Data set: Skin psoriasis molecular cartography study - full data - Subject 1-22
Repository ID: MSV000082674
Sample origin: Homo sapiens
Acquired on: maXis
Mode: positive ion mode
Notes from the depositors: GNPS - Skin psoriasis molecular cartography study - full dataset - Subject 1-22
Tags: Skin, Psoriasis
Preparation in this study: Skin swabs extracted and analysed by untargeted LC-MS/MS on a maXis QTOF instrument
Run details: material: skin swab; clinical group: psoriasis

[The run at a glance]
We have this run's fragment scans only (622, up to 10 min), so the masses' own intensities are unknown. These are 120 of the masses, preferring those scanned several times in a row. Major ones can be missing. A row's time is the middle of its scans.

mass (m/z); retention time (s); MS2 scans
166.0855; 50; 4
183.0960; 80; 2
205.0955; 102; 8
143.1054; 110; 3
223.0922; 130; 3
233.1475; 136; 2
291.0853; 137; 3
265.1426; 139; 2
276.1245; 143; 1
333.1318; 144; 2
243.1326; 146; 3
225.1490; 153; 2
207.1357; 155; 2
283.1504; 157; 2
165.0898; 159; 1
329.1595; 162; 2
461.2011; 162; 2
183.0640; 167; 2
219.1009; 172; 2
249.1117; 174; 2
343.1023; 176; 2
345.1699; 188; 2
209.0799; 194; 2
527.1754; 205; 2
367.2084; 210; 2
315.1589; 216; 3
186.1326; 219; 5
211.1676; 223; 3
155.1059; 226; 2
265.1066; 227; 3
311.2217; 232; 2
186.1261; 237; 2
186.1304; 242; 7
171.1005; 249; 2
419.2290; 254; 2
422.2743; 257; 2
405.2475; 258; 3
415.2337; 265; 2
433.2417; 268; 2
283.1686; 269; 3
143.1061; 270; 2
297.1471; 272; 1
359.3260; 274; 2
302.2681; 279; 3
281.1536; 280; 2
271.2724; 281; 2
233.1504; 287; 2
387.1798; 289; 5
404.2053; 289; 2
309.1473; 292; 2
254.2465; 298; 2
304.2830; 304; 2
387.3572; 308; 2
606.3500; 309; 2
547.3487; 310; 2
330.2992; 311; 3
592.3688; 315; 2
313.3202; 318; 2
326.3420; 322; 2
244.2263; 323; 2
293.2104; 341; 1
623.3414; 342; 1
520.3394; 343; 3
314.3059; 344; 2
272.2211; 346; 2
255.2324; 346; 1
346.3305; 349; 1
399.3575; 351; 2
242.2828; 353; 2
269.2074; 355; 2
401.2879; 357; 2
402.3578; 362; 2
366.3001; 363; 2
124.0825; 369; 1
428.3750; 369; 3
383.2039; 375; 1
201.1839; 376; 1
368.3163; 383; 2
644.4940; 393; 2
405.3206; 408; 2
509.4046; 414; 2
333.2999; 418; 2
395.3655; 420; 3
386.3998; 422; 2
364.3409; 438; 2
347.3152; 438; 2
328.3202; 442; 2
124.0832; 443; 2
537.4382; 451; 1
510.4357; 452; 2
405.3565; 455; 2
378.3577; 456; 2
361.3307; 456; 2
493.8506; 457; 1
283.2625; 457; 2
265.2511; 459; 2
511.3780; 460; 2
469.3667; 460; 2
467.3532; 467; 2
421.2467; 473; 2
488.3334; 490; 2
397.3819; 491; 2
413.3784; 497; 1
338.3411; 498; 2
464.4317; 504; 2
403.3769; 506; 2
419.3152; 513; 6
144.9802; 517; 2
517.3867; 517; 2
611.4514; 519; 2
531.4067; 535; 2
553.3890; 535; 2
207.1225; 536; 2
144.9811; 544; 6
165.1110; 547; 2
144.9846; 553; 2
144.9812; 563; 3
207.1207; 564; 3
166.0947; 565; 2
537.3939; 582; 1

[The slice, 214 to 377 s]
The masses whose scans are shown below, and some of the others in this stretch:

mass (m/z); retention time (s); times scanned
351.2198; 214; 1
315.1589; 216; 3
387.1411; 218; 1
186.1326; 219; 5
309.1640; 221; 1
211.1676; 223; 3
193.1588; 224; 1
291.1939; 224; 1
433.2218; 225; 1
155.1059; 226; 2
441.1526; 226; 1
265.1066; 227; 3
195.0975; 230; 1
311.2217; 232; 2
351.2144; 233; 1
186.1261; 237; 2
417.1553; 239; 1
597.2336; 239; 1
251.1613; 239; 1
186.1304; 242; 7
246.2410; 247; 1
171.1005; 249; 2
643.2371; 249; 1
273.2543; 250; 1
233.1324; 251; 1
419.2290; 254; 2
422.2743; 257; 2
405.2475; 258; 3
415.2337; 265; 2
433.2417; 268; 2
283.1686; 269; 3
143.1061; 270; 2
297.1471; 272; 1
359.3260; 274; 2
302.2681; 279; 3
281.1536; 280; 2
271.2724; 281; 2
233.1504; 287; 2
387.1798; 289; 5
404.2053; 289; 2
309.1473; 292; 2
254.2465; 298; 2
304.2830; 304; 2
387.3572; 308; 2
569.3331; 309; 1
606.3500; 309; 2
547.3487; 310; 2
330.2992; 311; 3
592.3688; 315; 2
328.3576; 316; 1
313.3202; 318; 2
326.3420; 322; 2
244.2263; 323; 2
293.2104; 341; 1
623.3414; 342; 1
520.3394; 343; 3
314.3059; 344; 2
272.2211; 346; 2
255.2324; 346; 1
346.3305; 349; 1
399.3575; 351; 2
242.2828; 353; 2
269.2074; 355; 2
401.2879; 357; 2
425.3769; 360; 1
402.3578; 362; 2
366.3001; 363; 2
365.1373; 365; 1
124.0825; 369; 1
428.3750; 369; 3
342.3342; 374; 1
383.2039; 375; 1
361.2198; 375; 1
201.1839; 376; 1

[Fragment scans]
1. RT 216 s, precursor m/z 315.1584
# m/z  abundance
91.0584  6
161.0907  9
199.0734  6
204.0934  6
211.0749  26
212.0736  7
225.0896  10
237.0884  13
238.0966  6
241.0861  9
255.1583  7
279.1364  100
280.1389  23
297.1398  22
Precursor loses 2 H2O to 279.1364. Assigned product ions: 279.1364 C19H19O2+, 225.0896 C15H13O2+, 211.0749 C14H11O2+. Likely formula C19H22O4 ([M+H]+, ion C19H23O4+). Estimated probability 0.77.

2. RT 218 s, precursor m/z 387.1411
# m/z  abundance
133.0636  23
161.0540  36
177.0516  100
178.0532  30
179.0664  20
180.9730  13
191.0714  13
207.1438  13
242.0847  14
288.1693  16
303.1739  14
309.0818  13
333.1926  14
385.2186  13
Tentative composition C21H23O7+. A better scan would help confirm this. Some main peaks are unassigned, so the spectrum may be mixed.

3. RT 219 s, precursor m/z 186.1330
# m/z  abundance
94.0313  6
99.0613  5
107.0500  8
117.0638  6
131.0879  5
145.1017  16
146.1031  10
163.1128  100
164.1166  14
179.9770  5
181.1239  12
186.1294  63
Formula: undetermined. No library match.

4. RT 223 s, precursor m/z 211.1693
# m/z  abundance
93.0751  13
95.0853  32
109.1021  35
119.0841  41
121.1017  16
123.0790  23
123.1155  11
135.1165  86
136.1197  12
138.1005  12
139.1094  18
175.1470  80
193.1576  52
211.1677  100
Precursor loses H2O to 193.1576, 2 H2O to 175.1470. Assigned product ions: 175.1470 C13H19+, 135.1165 C10H15+. Likely formula C13H22O2 ([M+H]+, ion C13H23O2+). Estimated probability 0.78.

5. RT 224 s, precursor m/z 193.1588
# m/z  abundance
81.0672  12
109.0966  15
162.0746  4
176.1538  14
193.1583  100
Likely formula C13H20O ([M+H]+, ion C13H21O+).

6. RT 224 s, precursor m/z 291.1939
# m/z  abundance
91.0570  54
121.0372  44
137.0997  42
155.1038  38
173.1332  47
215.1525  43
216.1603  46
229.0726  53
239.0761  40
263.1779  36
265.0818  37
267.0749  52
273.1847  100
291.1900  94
Precursor loses H2O to 273.1847, C2H5NO2 to 216.1603. Formula: undetermined. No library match.

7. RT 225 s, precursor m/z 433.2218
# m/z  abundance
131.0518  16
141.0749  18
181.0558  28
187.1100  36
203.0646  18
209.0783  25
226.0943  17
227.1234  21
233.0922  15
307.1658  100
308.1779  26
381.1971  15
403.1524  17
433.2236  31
Tentative composition C24H33O7+. A better scan would help confirm this. Some main peaks are unassigned, so the spectrum may be mixed.

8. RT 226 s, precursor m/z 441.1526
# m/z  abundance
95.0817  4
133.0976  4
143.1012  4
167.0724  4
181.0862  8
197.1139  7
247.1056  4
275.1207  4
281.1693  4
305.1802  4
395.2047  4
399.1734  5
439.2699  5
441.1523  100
Tentative composition C22H26NaO8+. A better scan would help confirm this.

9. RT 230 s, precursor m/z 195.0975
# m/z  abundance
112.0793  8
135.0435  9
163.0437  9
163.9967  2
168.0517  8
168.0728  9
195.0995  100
Tentative composition C9H16NaO3+. A better scan would help confirm this.

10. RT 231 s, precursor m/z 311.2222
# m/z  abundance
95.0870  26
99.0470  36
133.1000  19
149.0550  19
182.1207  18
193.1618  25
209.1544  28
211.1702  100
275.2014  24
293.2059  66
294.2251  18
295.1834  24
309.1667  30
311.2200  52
Precursor loses 2 H2O to 275.2014. Fragment formulas: 275.2014 C18H27O2+, 211.1702 C13H23O2+, 209.1544 C13H21O2+. Likely formula C18H30O4 ([M+H]+, ion C18H31O4+). Some main peaks are unassigned, so the spectrum may be mixed.

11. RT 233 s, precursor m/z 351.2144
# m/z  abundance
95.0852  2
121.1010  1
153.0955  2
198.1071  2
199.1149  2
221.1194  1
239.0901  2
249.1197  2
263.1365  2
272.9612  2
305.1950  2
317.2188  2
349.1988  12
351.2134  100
Tentative composition C20H31O5+. A better scan would help confirm this.

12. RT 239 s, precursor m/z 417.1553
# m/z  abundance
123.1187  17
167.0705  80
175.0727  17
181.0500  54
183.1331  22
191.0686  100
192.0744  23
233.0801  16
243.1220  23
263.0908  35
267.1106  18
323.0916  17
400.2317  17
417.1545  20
Fragment formulas: 191.0686 C11H11O3+, 167.0705 C9H11O3+. Tentative composition C22H25O8+.

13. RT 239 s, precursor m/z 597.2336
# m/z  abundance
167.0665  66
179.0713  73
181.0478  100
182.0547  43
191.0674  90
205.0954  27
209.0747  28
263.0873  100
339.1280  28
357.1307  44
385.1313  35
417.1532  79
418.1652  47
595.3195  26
Assigned product ions: 417.1532 C22H25O8+, 263.0873 C21H11+. Composition C32H37O11+; not identified further.

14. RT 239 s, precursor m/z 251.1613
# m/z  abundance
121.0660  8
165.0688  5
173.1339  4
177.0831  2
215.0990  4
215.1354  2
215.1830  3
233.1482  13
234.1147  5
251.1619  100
Tentative composition C13H24NaO3+. A better scan would help confirm this.

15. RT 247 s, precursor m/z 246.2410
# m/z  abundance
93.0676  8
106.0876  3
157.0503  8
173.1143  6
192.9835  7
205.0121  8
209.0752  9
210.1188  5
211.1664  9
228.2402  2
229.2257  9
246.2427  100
Tentative composition C14H32NO2+. A better scan would help confirm this.

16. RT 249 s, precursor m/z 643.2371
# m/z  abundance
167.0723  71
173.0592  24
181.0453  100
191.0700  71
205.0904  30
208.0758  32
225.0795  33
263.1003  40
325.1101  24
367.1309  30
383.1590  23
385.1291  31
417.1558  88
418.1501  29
Fragments: 417.1558 C22H25O8+, 191.0700 C11H11O3+. Likely formula C33H38O13 ([M+H]+, ion C33H39O13+). Some main peaks are unassigned, so the spectrum may be mixed.

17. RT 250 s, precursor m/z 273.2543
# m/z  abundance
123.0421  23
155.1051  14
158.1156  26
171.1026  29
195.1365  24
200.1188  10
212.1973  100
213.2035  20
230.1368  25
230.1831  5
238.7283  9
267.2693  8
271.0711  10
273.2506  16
Tentative composition C15H33N2O2+. A better scan would help confirm this. Some main peaks are unassigned, so the spectrum may be mixed.

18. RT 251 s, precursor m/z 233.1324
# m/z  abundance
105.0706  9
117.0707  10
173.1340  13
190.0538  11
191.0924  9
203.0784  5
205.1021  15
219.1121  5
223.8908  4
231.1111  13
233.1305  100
Precursor loses C2H4 to 205.1021. Assigned ions: 205.1021 C16H13+, 117.0707 C9H9+, 105.0706 C8H9+. Tentative composition C18H17+.

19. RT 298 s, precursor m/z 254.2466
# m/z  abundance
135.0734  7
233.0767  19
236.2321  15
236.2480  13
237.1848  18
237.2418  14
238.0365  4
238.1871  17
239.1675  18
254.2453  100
Tentative composition C16H32NO+. A better scan would help confirm this.

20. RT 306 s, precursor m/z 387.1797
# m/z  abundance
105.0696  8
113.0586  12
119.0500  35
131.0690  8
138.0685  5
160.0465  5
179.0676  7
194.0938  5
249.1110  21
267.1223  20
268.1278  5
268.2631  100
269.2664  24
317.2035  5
Tentative composition C22H27O6+. A better scan would help confirm this.

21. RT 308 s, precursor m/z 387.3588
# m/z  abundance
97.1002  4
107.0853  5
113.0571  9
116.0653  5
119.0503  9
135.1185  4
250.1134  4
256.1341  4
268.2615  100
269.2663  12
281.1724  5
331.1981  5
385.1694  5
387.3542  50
Tentatively CCCCCCCCCCCCCC(=O)NCCC[N+](C)(C)CC(O)CO or a related isomer (C22H47N2O3, [M]+). A better scan would help confirm this. Estimated probability 0.66.

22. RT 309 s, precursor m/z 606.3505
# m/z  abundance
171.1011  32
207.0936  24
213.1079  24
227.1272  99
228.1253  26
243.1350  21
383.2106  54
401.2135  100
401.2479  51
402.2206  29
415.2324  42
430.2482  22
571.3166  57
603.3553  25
Precursor loses H2O + NH3 to 571.3166. Composition C29H52NO12+; not identified further. A better scan would help confirm this.

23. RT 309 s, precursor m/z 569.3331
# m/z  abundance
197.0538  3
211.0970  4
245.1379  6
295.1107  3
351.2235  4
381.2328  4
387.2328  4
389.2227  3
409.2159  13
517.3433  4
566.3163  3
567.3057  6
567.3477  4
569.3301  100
Tentative composition C28H50NaO10+. This ion alone may not settle the call.

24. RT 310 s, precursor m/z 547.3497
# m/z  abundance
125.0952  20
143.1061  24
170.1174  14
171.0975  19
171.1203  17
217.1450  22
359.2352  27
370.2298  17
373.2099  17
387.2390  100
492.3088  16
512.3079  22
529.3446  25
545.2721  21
Tentative composition C28H51O10+. A better scan would help confirm this.

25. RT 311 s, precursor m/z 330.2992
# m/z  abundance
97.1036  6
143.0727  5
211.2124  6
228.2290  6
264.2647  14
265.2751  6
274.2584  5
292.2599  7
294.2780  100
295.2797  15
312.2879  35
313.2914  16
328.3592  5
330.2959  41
Precursor loses H2O to 312.2879, 2 H2O to 294.2780. Composition C19H40NO3+; not identified further. A better scan would help confirm this. Estimated probability 0.94.

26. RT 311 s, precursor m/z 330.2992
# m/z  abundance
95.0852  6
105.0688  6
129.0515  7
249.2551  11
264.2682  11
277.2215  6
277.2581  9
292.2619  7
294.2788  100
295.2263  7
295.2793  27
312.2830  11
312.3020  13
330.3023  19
Precursor loses 2 H2O to 294.2788. Assigned ions: 294.2788 C19H36NO+, 264.2682 C18H34N+, 105.0688 C8H9+, 95.0852 C7H11+. Likely formula C19H39NO3 ([M+H]+, ion C19H40NO3+). Estimated probability 0.76.

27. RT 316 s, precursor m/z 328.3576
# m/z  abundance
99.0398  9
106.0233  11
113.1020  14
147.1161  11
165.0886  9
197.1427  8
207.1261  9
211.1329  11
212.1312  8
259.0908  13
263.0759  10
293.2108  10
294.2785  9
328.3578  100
Formula: undetermined. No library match.

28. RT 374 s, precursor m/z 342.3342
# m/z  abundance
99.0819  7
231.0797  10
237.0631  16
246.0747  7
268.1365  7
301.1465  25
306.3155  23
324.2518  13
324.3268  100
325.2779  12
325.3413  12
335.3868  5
Composition C21H44NO2+; not identified further. A better scan would help confirm this. Estimated probability 0.92.

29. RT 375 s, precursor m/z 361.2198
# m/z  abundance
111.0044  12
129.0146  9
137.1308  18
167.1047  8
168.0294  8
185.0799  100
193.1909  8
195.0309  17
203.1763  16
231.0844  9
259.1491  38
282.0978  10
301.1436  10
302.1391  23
Fragments: 231.0844 C10H15O6+, 185.0799 C9H13O4+. [M+H]+ of C18H32O7; probably Tributyl citrate, CCCCOC(=O)CC(O)(CC(=O)OCCCC)C(=O)OCCCC or a near isomer. Some main peaks are unassigned, so the spectrum may be mixed.

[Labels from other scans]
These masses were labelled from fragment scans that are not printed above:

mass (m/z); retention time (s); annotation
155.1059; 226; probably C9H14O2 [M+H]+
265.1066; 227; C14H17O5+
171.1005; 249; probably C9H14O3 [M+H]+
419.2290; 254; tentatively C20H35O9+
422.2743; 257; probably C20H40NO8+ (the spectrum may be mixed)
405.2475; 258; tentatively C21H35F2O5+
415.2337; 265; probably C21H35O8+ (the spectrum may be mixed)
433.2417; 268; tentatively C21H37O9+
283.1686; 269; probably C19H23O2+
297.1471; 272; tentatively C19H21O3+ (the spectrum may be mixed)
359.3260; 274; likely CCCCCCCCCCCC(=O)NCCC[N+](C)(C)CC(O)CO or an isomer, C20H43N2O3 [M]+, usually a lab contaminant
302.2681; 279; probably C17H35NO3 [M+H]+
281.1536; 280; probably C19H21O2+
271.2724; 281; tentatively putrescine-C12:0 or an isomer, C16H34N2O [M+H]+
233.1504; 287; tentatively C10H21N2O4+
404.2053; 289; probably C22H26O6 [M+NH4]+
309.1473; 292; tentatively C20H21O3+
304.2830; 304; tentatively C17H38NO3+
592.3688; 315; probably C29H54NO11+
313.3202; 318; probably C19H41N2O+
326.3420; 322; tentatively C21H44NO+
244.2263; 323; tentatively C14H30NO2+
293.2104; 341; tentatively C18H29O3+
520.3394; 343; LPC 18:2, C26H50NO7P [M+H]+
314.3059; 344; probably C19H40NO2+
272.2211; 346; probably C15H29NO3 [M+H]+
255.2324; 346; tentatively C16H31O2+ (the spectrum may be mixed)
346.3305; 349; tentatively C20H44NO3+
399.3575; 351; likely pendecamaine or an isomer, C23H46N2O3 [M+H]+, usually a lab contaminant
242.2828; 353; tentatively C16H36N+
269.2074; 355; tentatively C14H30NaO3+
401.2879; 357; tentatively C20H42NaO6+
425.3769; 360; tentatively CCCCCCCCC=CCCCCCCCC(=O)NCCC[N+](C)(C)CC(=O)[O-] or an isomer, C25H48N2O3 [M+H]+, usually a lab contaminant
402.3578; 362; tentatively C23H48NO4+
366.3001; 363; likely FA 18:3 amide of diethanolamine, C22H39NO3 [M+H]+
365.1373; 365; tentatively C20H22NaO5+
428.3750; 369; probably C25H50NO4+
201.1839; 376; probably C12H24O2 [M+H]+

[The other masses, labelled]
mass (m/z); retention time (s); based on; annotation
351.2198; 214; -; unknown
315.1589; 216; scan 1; probably C19H22O4 [M+H]+
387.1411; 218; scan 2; tentatively C21H23O7+ (the spectrum may be mixed)
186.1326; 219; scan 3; unknown
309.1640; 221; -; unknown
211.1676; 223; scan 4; probably C13H22O2 [M+H]+
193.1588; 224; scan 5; probably C13H20O [M+H]+
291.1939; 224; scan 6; unknown
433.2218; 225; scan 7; tentatively C24H33O7+ (the spectrum may be mixed)
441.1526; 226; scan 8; tentatively C22H26NaO8+
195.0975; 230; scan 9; tentatively C9H16NaO3+
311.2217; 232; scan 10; probably C18H30O4 [M+H]+ (the spectrum may be mixed)
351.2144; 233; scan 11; tentatively C20H31O5+
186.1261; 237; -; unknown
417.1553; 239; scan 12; tentatively C22H25O8+
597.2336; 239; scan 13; probably C32H37O11+
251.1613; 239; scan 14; tentatively C13H24NaO3+
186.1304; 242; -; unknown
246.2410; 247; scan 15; tentatively C14H32NO2+
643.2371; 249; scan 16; probably C33H38O13 [M+H]+ (the spectrum may be mixed)
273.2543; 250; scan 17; tentatively C15H33N2O2+ (the spectrum may be mixed)
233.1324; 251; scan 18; tentatively C18H17+
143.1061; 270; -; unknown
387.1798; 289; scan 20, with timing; probably [M+H]+ of the molecule that gives 404.2053 (C22H26O6)
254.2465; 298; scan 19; tentatively C16H32NO+
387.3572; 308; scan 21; tentatively CCCCCCCCCCCCCC(=O)NCCC[N+](C)(C)CC(O)CO or an isomer, C22H47N2O3 [M]+, usually a lab contaminant
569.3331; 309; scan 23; tentatively C28H50NaO10+
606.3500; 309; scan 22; probably C29H52NO12+
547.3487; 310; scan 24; tentatively C28H51O10+
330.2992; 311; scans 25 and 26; probably C19H39NO3 [M+H]+
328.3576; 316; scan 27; unknown
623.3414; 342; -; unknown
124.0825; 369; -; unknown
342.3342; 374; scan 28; probably C21H44NO2+
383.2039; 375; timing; probably [M+Na]+ of the molecule that gives 361.2198 (likely Tributyl citrate or an isomer), usually a lab contaminant
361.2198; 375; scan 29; likely Tributyl citrate or an isomer, C18H32O7 [M+H]+ (the spectrum may be mixed), usually a lab contaminant

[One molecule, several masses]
- At 289 s, 2 masses probably come from one molecule, C22H26O6: 404.2053 [M+NH4]+ and 387.1798 [M+H]+.
- At 375 s, 2 masses probably come from one molecule, likely Tributyl citrate or an isomer (C18H32O7), usually a lab contaminant: 361.2198 [M+H]+ and 383.2039 [M+Na]+.